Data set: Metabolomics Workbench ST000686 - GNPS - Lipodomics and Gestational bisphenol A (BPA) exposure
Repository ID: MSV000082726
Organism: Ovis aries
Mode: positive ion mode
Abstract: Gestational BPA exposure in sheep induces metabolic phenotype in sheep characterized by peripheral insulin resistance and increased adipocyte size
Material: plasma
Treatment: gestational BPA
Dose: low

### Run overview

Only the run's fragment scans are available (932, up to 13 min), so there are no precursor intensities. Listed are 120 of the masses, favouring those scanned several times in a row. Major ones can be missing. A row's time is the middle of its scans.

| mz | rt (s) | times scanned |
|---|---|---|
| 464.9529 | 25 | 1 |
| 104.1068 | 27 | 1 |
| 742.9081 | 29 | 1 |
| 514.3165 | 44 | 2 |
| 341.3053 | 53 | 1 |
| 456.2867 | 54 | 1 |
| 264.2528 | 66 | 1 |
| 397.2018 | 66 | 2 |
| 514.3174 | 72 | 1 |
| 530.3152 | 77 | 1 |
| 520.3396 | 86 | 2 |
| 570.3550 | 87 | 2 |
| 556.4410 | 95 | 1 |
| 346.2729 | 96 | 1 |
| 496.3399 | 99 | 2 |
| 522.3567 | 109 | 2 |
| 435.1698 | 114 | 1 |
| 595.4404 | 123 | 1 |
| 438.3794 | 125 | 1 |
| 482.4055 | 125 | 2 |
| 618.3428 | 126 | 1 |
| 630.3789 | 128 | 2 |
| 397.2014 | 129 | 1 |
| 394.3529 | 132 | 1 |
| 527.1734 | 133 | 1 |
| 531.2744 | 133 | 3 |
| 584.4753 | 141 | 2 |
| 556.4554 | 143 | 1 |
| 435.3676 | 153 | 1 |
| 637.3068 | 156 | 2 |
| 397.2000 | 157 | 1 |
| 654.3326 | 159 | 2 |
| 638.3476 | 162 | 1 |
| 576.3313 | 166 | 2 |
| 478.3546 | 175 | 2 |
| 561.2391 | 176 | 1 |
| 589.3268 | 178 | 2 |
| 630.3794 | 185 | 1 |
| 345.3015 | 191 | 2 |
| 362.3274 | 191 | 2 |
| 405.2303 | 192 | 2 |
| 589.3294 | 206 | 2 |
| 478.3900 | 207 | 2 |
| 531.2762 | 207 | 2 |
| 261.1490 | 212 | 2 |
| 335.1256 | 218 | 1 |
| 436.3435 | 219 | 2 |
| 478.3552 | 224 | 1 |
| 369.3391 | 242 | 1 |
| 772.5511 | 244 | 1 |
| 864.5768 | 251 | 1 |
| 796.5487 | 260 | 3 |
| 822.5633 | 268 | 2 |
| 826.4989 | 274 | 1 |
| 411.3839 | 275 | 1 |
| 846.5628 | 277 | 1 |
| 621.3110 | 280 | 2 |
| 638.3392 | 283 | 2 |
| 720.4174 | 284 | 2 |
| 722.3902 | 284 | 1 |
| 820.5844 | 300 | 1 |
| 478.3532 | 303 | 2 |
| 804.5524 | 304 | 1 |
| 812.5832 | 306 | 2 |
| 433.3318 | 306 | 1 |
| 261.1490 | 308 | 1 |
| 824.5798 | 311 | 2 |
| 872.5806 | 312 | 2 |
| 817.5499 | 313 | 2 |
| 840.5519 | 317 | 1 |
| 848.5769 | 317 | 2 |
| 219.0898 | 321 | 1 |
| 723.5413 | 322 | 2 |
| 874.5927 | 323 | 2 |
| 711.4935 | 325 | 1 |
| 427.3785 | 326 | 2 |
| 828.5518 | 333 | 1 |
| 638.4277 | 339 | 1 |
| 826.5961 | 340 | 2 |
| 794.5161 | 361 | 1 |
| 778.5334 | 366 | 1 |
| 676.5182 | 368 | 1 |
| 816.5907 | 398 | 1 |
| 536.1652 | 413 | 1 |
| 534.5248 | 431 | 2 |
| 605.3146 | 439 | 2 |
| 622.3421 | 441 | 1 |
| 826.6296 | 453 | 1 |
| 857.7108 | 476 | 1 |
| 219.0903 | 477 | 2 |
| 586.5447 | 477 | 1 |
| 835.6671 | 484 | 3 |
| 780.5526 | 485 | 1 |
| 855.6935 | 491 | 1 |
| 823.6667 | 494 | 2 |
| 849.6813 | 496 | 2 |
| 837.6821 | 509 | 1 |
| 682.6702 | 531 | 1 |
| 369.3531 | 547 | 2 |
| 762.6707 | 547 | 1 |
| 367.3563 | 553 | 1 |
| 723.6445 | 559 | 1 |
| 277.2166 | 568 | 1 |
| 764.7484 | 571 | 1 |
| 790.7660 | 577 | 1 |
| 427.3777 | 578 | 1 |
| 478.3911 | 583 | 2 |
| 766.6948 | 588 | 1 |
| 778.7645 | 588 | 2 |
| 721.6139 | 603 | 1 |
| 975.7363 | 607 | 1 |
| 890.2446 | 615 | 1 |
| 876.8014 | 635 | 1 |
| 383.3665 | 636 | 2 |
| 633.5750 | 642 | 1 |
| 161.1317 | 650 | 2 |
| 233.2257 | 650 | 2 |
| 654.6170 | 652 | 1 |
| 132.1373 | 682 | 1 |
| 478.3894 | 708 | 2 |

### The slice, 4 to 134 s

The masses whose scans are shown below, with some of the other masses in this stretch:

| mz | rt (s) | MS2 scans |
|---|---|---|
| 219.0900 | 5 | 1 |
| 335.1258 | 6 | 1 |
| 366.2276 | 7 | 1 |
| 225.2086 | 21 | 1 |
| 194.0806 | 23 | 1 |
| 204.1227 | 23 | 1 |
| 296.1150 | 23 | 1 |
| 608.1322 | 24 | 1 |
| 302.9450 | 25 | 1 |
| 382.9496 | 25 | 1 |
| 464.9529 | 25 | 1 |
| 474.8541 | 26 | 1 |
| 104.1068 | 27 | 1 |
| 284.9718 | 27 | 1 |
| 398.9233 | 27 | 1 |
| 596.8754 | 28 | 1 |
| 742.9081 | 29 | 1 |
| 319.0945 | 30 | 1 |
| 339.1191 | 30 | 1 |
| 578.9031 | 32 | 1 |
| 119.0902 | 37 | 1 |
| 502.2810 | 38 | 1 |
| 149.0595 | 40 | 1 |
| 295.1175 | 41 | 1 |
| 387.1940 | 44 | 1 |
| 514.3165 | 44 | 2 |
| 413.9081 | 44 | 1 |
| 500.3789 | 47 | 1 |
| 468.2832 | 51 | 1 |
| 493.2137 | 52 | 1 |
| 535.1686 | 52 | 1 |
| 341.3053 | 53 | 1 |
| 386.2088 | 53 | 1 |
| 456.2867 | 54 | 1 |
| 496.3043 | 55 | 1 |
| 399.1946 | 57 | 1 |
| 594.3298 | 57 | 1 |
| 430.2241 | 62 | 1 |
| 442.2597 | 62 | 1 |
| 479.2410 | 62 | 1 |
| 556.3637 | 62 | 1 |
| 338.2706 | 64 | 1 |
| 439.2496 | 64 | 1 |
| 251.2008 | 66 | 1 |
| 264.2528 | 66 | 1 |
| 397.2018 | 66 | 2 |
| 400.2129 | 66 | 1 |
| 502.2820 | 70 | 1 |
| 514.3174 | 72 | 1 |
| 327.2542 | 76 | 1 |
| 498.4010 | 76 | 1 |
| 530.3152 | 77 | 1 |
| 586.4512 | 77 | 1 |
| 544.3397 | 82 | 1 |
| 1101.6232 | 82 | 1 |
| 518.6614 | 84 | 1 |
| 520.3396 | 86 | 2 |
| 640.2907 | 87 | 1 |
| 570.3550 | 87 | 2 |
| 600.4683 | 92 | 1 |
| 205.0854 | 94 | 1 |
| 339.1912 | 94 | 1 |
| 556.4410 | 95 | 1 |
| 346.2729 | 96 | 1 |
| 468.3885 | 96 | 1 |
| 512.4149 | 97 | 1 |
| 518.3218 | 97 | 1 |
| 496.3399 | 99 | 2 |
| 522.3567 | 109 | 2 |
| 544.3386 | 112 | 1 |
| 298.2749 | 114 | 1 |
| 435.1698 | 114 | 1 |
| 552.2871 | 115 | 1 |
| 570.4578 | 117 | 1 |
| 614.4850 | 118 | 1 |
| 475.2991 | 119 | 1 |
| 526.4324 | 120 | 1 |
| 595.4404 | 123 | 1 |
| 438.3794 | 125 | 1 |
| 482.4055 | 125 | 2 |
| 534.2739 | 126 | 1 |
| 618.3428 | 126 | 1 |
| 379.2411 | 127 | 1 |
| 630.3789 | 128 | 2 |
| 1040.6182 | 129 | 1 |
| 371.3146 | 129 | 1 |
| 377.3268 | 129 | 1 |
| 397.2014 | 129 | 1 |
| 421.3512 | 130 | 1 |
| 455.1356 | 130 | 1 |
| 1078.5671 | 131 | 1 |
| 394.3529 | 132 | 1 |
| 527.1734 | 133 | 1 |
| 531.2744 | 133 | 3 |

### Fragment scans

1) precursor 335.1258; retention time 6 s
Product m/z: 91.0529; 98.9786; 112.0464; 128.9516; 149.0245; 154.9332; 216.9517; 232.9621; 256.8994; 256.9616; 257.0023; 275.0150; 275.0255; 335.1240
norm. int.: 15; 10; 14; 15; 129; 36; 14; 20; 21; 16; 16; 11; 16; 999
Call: The ion is C19H20NaO4+. Another ion of the same compound would help confirm this.

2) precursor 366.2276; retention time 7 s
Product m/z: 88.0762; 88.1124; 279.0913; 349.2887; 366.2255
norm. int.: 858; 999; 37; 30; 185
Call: Formula candidates: C20H32NO5+ 0.65. If C20H32NO5+: peaks explained: 88.1124 C5H14N+, 88.0762 C4H10NO+.

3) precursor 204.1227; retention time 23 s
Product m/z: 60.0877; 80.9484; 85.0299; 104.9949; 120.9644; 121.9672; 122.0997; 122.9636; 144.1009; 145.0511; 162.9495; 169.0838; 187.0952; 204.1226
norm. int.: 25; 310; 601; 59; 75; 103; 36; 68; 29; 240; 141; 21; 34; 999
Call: Tentative composition C9H18NO4+. A better scan would help confirm this.

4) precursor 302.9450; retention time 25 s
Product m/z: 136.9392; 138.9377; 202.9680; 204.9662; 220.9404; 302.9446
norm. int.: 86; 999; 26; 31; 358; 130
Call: Likely inorganic or metal-containing ion.

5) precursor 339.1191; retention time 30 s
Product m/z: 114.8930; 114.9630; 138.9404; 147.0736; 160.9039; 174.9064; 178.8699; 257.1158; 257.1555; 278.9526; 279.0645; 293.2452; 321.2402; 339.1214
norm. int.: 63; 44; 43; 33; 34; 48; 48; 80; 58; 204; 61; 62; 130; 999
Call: Not annotated.

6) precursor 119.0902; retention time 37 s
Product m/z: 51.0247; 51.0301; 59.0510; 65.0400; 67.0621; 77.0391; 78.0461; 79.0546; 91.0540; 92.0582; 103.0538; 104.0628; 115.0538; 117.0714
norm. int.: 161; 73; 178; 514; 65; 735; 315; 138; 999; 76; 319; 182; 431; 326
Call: No annotation.

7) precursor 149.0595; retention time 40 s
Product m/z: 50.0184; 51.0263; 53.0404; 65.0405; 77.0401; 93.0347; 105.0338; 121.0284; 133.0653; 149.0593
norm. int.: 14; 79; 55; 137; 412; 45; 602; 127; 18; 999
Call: Tentative composition C9H9O2+. The call may need more than this one scan.
Ranked candidates:
  2-Hydroxyethyl benzoate, O=C(OCCO)c1ccccc1 as [M+H-H2O]+ 0.25
  2-phenyl-1,3-dioxolan-2-ol, OC1(c2ccccc2)OCCO1 as [M+H-H2O]+ 0.04
  Vinyl benzoate, C=COC(=O)c1ccccc1 as [M+H]+ 0.04
  Cinnamic acid, O=C(O)C=Cc1ccccc1 as [M+H]+ 0.03
  none of these 0.64
Annotated peaks:
  93.0347 C6H5O+
  105.0338 C7H5O+
  121.0284 C7H5O2+
  149.0593 C9H9O2+ (precursor)

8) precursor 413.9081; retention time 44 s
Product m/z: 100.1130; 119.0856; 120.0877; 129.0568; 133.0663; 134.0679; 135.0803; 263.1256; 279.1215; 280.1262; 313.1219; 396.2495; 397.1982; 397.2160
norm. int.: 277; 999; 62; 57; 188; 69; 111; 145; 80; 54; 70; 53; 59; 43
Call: Fragments with one fitting formula: 119.0856 C9H11+, 100.1130 C6H14N+.

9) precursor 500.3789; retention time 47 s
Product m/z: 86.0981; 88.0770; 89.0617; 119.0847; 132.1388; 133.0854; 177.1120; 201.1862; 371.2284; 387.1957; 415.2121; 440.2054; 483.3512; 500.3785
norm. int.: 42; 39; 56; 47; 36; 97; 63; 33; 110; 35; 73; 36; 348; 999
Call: Tentative composition C24H54NO9+. The call may need more than this one scan.
Annotated peaks:
  119.0847 C9H11+
  133.0854 C6H13O3+
  177.1120 C8H17O4+
  201.1862 C12H25O2+
  371.2284 C16H35O9+
  483.3512 C24H51O9+
  500.3785 C24H54NO9+ (precursor)

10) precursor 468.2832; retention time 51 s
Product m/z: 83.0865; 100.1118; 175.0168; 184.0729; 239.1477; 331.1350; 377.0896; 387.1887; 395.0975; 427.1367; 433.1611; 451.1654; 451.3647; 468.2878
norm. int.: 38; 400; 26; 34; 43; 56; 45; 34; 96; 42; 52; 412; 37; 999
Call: Fragments with one fitting formula: 100.1118 C6H14N+, 83.0865 C6H11+.

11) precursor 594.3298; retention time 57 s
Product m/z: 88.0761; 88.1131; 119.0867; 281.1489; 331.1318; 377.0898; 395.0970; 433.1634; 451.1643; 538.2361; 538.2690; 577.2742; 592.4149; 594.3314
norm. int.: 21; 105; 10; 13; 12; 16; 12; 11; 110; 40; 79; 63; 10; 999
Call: Mass differences fit C4H8 to 538.2690. Fragments with one fitting formula: 119.0867 C9H11+, 88.1131 C5H14N+, 88.0761 C4H10NO+.

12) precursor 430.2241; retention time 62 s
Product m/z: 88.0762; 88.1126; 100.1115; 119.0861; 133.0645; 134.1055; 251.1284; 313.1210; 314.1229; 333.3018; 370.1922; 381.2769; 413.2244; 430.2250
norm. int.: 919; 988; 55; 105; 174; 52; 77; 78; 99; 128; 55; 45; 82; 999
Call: Fragments with one fitting formula: 119.0861 C9H11+, 100.1115 C6H14N+, 88.1126 C5H14N+, 88.0762 C4H10NO+.

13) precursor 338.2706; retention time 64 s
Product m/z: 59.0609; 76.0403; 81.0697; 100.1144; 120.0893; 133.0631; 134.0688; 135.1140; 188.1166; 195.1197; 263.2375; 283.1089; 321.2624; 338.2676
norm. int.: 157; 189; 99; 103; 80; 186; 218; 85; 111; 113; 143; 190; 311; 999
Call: Tentative composition C20H36NO3+.

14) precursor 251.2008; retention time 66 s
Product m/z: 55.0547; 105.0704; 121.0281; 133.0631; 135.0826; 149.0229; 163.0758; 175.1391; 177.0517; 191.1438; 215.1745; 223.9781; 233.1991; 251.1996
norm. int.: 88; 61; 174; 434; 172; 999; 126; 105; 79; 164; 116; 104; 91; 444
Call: Tentative composition C16H27O2+. A better scan would help confirm this. Much of the strong signal is not assigned to this ion.

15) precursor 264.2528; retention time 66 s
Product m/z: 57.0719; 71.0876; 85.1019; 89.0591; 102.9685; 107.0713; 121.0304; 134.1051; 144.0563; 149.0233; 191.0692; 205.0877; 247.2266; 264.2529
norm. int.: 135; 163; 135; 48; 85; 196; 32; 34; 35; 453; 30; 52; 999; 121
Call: Mass differences fit NH3 to 247.2266.

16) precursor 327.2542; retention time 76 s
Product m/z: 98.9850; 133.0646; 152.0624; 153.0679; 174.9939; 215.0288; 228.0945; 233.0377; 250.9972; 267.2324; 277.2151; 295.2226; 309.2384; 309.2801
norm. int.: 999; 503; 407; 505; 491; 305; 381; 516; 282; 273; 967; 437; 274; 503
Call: Mass differences fit C2H4O2 to 267.2324.

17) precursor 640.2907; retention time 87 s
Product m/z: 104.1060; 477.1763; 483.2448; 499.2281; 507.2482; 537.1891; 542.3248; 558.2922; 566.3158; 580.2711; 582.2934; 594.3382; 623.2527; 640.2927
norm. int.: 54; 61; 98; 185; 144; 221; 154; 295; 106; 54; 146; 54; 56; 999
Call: Mass differences fit C2H4O2 to 580.2711. Fragments with one fitting formula: 104.1060 C5H14NO+.

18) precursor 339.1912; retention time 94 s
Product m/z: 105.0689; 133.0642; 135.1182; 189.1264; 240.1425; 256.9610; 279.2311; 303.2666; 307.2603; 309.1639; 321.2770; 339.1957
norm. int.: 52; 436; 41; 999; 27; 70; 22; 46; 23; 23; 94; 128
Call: Formula candidates: C17H27N2O5+ 0.22.

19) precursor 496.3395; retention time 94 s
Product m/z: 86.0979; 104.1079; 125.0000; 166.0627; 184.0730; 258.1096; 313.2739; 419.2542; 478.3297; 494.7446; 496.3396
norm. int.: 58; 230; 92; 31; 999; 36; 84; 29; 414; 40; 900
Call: Fragments are those of a lysophosphatidylcholine. Mass fits LPC 16:0, C24H50NO7P, as [M+H]+.
Annotated peaks:
  104.1079 C5H14NO+
  125.0000 C2H6O4P+
  184.0730 C5H15NO4P+
  313.2739 C19H37O3+
  478.3297 C24H49NO6P+
  496.3396 C24H51NO7P+ (precursor)

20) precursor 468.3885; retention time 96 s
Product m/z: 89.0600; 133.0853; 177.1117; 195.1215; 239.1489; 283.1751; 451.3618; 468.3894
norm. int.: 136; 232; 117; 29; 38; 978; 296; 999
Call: Ion C24H54NO7+, likely [M+NH4]+ of C24H50O7; structure open. Likely class: Organooxygen compounds.
Ranked candidates for C24H50O7 [M+NH4]+:
  Hexaethylene glycol monododecyl ether, CCCCCCCCCCCCOCCOCCOCCOCCOCCOCCO 0.45
  CCCCCCCCCCC(C)OCCOCCOCCOCCOCCOCCO (in silico) 0.04
  CCCCCCCC(CCCC)OCCOCCOCCOCCOCCOCCO 0.03
  none of these 0.48
Annotated peaks:
  283.1751 C12H27O7+
  451.3618 C24H51O7+
  468.3894 C24H54NO7+ (precursor)

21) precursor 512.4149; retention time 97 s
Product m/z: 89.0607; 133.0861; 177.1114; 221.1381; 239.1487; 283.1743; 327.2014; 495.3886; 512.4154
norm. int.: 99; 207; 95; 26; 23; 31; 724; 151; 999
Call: Ion C26H58NO8+, likely [M+NH4]+ of C26H54O8; structure open. Likely class: Organooxygen compounds.
Ranked candidates for C26H54O8 [M+NH4]+:
  Dodecylheptaglycol, CCCCCCCCCCCCOCCOCCOCCOCCOCCOCCOCCO 0.18
  CCCCCCCCCCC(C)OCCOCCOCCOCCOCCOCCOCCO (in silico) 0.07
  CCCCCCCC(CCCC)OCCOCCOCCOCCOCCOCCOCCO 0.06
  none of these 0.69
Annotated peaks:
  89.0607 C4H9O2+
  133.0861 C6H13O3+
  177.1114 C8H17O4+
  283.1743 C12H27O7+
  327.2014 C14H31O8+
  495.3886 C26H55O8+
  512.4154 C26H58NO8+ (precursor)

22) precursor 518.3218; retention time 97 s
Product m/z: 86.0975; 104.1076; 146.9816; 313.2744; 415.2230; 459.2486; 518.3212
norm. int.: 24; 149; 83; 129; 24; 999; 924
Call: Elutes with scan 19, and the two masses fit one molecule, C24H50NO7P, as [M+H]+ there and [M+Na]+ here. C24H50NO7P, seen as [M+Na]+: LPC 16:0.
Annotated peaks:
  86.0975 C5H12N+
  104.1076 C5H14NO+
  146.9816 C2H5NaO4P+
  313.2744 C19H37O3+
  459.2486 C21H41NaO7P+
  518.3212 C24H50NNaO7P+ (precursor)

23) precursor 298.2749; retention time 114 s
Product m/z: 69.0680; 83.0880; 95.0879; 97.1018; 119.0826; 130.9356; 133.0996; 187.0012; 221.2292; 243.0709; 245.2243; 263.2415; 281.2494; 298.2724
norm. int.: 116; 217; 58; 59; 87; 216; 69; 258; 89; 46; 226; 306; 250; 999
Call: Tentative composition C18H36NO2+.

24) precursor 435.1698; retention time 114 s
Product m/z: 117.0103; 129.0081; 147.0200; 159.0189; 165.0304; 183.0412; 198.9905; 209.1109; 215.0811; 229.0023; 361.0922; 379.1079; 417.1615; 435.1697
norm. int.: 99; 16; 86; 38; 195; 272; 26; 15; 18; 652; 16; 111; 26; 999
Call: Ion C19H33O7P2+, likely [M+H]+ of C19H32O7P2; structure open. Likely class: Benzene and substituted derivatives.
Ranked candidates for C19H32O7P2 [M+H]+:
  CC(C)(C)c1ccc(OP2OCC(CO)(COP(O)O)CO2)c(C(C)(C)C)c1 (in silico) 0.20
  none of these 0.80
Annotated peaks:
  147.0200 C5H8O3P+
  165.0304 C5H10O4P+
  229.0023 C5H11O6P2+
  379.1079 C15H25O7P2+
  417.1615 C19H31O6P2+
  435.1697 C19H33O7P2+ (precursor)

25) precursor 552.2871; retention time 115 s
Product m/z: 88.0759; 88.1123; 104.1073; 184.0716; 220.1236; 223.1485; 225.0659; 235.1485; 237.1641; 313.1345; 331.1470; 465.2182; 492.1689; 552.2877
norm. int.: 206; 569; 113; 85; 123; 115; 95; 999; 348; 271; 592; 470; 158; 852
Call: Fragments with one fitting formula: 104.1073 C5H14NO+, 88.1123 C5H14N+, 88.0759 C4H10NO+.

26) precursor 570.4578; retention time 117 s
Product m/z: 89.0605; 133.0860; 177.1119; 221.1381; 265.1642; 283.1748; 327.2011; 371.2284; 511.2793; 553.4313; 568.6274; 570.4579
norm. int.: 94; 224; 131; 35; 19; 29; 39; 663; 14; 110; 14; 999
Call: Ion C29H64NO9+, likely [M+NH4]+ of C29H60O9; structure open.
Ranked candidates for C29H60O9 [M+NH4]+:
  CCCCCCCCCCCC(C)OCCOCCOCCOCCOCCOCCOCCOCCO 0.23
  CCCCCCCCCCCCCOCCOCCOCCOCCOCCOCCOCCOCCO 0.06
  CCCCCCC(CCCCCC)OCCOCCOCCOCCOCCOCCOCCOCCO (in silico) 0.03
  none of these 0.68
Annotated peaks:
  89.0605 C4H9O2+
  133.0860 C6H13O3+
  177.1119 C8H17O4+
  221.1381 C10H21O5+
  283.1748 C12H27O7+
  327.2011 C14H31O8+
  371.2284 C16H35O9+
  553.4313 C29H61O9+
  570.4579 C29H64NO9+ (precursor)

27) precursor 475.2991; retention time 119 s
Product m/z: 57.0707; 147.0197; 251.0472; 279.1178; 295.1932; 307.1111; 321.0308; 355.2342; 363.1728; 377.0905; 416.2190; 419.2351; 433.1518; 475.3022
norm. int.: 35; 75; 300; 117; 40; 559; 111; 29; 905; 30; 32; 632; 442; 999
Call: Formula candidates: C27H43N2O3S+ 0.16. Mass differences fit C4H8 to 419.2351.

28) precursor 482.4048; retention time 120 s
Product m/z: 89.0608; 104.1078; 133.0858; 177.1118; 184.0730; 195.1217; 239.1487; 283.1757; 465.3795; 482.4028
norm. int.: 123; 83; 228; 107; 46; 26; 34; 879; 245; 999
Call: Ion C25H56NO7+, likely [M+NH4]+ of C25H52O7; structure open.
Ranked candidates for C25H52O7 [M+NH4]+:
  CCCCCCCCCCCCCOCCOCCOCCOCCOCCOCCO 0.22
  CCCCCCCCCCCC(C)OCCOCCOCCOCCOCCOCCO (in silico) 0.10
  none of these 0.68
Annotated peaks:
  283.1757 C12H27O7+
  465.3795 C25H53O7+
  482.4028 C25H56NO7+ (precursor)

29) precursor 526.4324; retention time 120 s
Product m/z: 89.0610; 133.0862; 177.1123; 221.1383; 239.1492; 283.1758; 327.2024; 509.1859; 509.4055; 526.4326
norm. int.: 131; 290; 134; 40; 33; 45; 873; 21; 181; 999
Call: Ion C27H60NO8+, likely [M+NH4]+ of C27H56O8; structure open. Likely class: Organooxygen compounds.
Annotated peaks:
  283.1758 C12H27O7+
  327.2024 C14H31O8+
  509.4055 C27H57O8+
  526.4326 C27H60NO8+ (precursor)

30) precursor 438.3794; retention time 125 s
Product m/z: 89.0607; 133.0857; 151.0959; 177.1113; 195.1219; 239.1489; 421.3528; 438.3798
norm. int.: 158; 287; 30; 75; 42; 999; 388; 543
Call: Ion C23H52NO6+, likely [M+NH4]+ of C23H48O6; structure open. Likely class: Organooxygen compounds.
Ranked candidates for C23H48O6 [M+NH4]+:
  2-[2-[2-[2-(2-tridecoxyethoxy)ethoxy]ethoxy]ethoxy]ethanol, CCCCCCCCCCCCCOCCOCCOCCOCCOCCO 0.20
  CCCCCCCCCCCC(C)OCCOCCOCCOCCOCCO (in silico) 0.08
  CC(C)CC(C)CCCC(C)CCOCCOCCOCCOCCOCCO 0.03
  none of these 0.69
Annotated peaks:
  195.1219 C8H19O5+
  239.1489 C10H23O6+
  421.3528 C23H49O6+
  438.3798 C23H52NO6+ (precursor)

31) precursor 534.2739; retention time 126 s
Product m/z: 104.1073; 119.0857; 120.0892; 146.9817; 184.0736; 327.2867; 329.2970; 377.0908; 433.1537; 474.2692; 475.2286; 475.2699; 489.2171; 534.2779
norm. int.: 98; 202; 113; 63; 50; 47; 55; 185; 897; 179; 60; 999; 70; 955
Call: Fragments with one fitting formula: 119.0857 C9H11+, 104.1073 C5H14NO+.

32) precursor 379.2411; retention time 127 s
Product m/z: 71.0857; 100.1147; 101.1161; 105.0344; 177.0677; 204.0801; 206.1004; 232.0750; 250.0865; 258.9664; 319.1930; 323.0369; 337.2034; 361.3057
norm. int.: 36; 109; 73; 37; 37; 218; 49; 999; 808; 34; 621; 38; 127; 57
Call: Best structure, with high confidence: Octocrylene, CCCCC(CC)COC(=O)C(C#N)=C(c1ccccc1)c1ccccc1 (C24H27NO2, [M+NH4]+). Likely class: Benzene and substituted derivatives.
Ranked candidates for C24H27NO2 [M+NH4]+:
  Octocrylene, CCCCC(CC)COC(=O)C(C#N)=C(c1ccccc1)c1ccccc1 0.90
  none of these 0.10
Annotated peaks:
  204.0801 C15H10N+ from *C(C#N)=C(c1ccccc1)c1ccccc1
  250.0865 C16H12NO2+ from *OC(=O)C(C#N)=C(c1ccccc1)c1ccccc1
  319.1930 C22H25NO+•
  337.2034 C22H27NO2+•

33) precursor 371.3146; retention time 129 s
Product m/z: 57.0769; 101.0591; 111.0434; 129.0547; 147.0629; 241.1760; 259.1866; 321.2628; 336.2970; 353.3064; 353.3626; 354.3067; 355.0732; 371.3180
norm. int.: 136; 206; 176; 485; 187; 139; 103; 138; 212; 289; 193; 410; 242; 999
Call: The ion is C22H43O4+.

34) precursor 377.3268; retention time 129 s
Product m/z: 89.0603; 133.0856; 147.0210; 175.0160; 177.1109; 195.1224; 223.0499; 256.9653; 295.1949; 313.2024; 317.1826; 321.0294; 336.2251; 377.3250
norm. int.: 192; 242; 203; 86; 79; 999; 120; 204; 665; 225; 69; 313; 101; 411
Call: Tentatively 2-[2-[2-(2-tridecoxyethoxy)ethoxy]ethoxy]ethanol, CCCCCCCCCCCCCOCCOCCOCCOCCO or a related isomer (C21H44O5, [M+H]+).

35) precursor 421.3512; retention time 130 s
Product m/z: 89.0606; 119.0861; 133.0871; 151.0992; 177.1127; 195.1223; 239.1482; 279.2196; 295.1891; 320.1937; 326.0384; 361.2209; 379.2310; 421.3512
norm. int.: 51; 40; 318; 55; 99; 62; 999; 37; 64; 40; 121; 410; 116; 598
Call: Appears at about the same time as scan 30, and the two masses fit one molecule, C23H48O6, as [M+NH4]+ there and [M+H]+ here. That would make the ion C23H49O6+.
Ranked candidates for C23H48O6 [M+H]+:
  2-[2-[2-[2-(2-tridecoxyethoxy)ethoxy]ethoxy]ethoxy]ethanol, CCCCCCCCCCCCCOCCOCCOCCOCCOCCO 0.08
  CCCCCCCCCCCC(C)OCCOCCOCCOCCOCCO (in silico) 0.04
  none of these 0.88
Annotated peaks:
  195.1223 C8H19O5+
  239.1482 C10H23O6+
  421.3512 C23H49O6+ (precursor)

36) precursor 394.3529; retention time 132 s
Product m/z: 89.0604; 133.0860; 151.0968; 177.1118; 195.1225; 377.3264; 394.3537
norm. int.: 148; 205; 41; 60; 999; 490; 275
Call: Elutes with scan 34, and together they fit one molecule, C21H44O5, as [M+H]+ there and [M+NH4]+ here. The ion is then C21H48NO5+.
Ranked candidates for C21H44O5 [M+NH4]+:
  2-[2-[2-(2-tridecoxyethoxy)ethoxy]ethoxy]ethanol, CCCCCCCCCCCCCOCCOCCOCCOCCO 0.26
  2-[2-[2-[2-(11-methyldodecoxy)ethoxy]ethoxy]ethoxy]ethanol, CC(C)CCCCCCCCCCOCCOCCOCCOCCO 0.03
  none of these 0.71
Annotated peaks:
  151.0968 C6H15O4+
  195.1225 C8H19O5+
  377.3264 C21H45O5+
  394.3537 C21H48NO5+ (precursor)

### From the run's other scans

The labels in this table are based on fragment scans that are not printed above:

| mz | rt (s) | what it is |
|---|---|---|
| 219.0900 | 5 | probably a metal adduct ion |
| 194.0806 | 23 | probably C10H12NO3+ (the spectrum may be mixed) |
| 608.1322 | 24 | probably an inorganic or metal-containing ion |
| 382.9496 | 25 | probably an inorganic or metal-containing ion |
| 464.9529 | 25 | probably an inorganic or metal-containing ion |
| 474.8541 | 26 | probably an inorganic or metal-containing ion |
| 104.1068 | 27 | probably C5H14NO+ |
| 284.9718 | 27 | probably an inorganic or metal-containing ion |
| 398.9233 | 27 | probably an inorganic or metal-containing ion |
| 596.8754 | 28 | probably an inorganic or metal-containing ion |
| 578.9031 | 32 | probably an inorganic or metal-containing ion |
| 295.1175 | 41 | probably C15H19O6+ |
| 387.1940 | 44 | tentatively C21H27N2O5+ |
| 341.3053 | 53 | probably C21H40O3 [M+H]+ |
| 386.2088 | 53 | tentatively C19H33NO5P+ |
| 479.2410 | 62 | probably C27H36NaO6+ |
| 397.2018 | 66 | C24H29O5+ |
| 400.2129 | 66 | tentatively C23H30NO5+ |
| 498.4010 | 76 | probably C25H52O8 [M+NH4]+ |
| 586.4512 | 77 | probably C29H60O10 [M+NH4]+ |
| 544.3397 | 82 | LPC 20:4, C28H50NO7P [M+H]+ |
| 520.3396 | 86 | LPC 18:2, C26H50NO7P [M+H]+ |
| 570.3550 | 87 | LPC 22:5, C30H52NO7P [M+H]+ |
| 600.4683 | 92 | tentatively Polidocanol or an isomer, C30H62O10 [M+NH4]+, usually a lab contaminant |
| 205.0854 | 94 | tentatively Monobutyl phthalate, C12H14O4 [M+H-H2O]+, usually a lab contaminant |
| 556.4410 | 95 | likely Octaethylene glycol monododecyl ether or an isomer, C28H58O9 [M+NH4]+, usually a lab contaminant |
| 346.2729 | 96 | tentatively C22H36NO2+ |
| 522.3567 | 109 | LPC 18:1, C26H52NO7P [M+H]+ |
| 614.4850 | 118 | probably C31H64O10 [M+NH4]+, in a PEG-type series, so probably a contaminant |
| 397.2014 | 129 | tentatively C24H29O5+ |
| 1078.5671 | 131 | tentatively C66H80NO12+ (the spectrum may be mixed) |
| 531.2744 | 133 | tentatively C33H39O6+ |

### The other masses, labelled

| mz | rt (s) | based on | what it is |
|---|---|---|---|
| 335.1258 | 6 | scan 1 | probably C19H20NaO4+ |
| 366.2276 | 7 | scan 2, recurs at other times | unknown (perhaps background, or a peak's tail) |
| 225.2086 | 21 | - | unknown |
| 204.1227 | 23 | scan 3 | tentatively C9H18NO4+ |
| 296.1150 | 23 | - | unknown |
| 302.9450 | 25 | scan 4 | probably an inorganic or metal-containing ion |
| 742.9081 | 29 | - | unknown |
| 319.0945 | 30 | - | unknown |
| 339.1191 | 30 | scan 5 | unknown |
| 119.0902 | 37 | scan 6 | unknown |
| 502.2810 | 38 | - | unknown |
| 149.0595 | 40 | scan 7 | tentatively C9H9O2+ |
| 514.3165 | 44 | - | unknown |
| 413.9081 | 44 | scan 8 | unknown |
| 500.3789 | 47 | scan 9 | tentatively C24H54NO9+ |
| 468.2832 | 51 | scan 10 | unknown |
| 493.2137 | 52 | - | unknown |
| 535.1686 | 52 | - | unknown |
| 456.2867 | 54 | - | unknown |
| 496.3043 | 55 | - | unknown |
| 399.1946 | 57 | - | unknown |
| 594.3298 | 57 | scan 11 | unknown |
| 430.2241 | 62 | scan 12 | unknown |
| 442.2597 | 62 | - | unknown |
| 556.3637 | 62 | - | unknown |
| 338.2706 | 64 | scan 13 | tentatively C20H36NO3+ |
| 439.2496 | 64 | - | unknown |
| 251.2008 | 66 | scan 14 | tentatively C16H27O2+ (the spectrum may be mixed) |
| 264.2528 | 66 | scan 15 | unknown |
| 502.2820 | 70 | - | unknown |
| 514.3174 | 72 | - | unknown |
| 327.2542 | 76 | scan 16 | unknown |
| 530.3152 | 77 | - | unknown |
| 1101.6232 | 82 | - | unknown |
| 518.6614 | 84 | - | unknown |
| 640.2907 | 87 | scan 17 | unknown |
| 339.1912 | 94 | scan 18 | unknown |
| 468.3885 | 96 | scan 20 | probably C24H50O7 [M+NH4]+, in a PEG-type series, so probably a contaminant |
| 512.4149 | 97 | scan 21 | probably C26H54O8 [M+NH4]+, in a PEG-type series, so probably a contaminant |
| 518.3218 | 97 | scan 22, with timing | probably [M+Na]+ of the molecule that gives 496.3399 (LPC 16:0) |
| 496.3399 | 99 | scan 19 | LPC 16:0, C24H50NO7P [M+H]+ |
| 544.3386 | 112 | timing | probably [M+Na]+ of the molecule that gives 522.3567 (LPC 18:1) |
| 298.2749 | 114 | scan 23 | tentatively C18H36NO2+ |
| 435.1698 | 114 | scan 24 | probably C19H32O7P2 [M+H]+ |
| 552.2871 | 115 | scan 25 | unknown |
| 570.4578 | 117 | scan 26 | probably C29H60O9 [M+NH4]+, in a PEG-type series, so probably a contaminant |
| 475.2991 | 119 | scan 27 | unknown |
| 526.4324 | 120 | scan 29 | probably C27H56O8 [M+NH4]+, in a PEG-type series, so probably a contaminant |
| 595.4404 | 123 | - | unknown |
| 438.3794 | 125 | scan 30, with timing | probably [M+NH4]+ of the molecule that gives 421.3512 (C23H48O6) |
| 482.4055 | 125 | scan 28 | probably C25H52O7 [M+NH4]+, in a PEG-type series, so probably a contaminant |
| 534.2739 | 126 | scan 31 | unknown |
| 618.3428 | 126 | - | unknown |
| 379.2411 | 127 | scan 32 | Octocrylene, C24H27NO2 [M+NH4]+, usually a lab contaminant |
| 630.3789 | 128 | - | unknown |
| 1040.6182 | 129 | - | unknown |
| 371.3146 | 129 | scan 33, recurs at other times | probably C22H43O4+ (perhaps background, or a peak's tail) |
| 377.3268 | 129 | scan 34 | tentatively 2-[2-[2-(2-tridecoxyethoxy)ethoxy]ethoxy]ethanol or an isomer, C21H44O5 [M+H]+, usually a lab contaminant |
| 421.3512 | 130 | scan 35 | probably C23H48O6 [M+H]+ |
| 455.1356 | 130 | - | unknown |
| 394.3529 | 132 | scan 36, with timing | probably [M+NH4]+ of the molecule that gives 377.3268 (C21H44O5), usually a lab contaminant |
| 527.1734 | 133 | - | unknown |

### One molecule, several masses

- At 99 s, 2 masses probably come from one molecule, LPC 16:0 (C24H50NO7P): 496.3399 [M+H]+ and 518.3218 [M+Na]+.
- At 109 s, 2 masses probably come from one molecule, LPC 18:1 (C26H52NO7P): 522.3567 [M+H]+ and 544.3386 [M+Na]+.
- At 129 s, 2 masses probably come from one molecule, tentatively 2-[2-[2-(2-tridecoxyethoxy)ethoxy]ethoxy]ethanol or an isomer (C21H44O5), usually a lab contaminant: 377.3268 [M+H]+ and 394.3529 [M+NH4]+.
- At 130 s, 2 masses probably come from one molecule, C23H48O6: 421.3512 [M+H]+ and 438.3794 [M+NH4]+.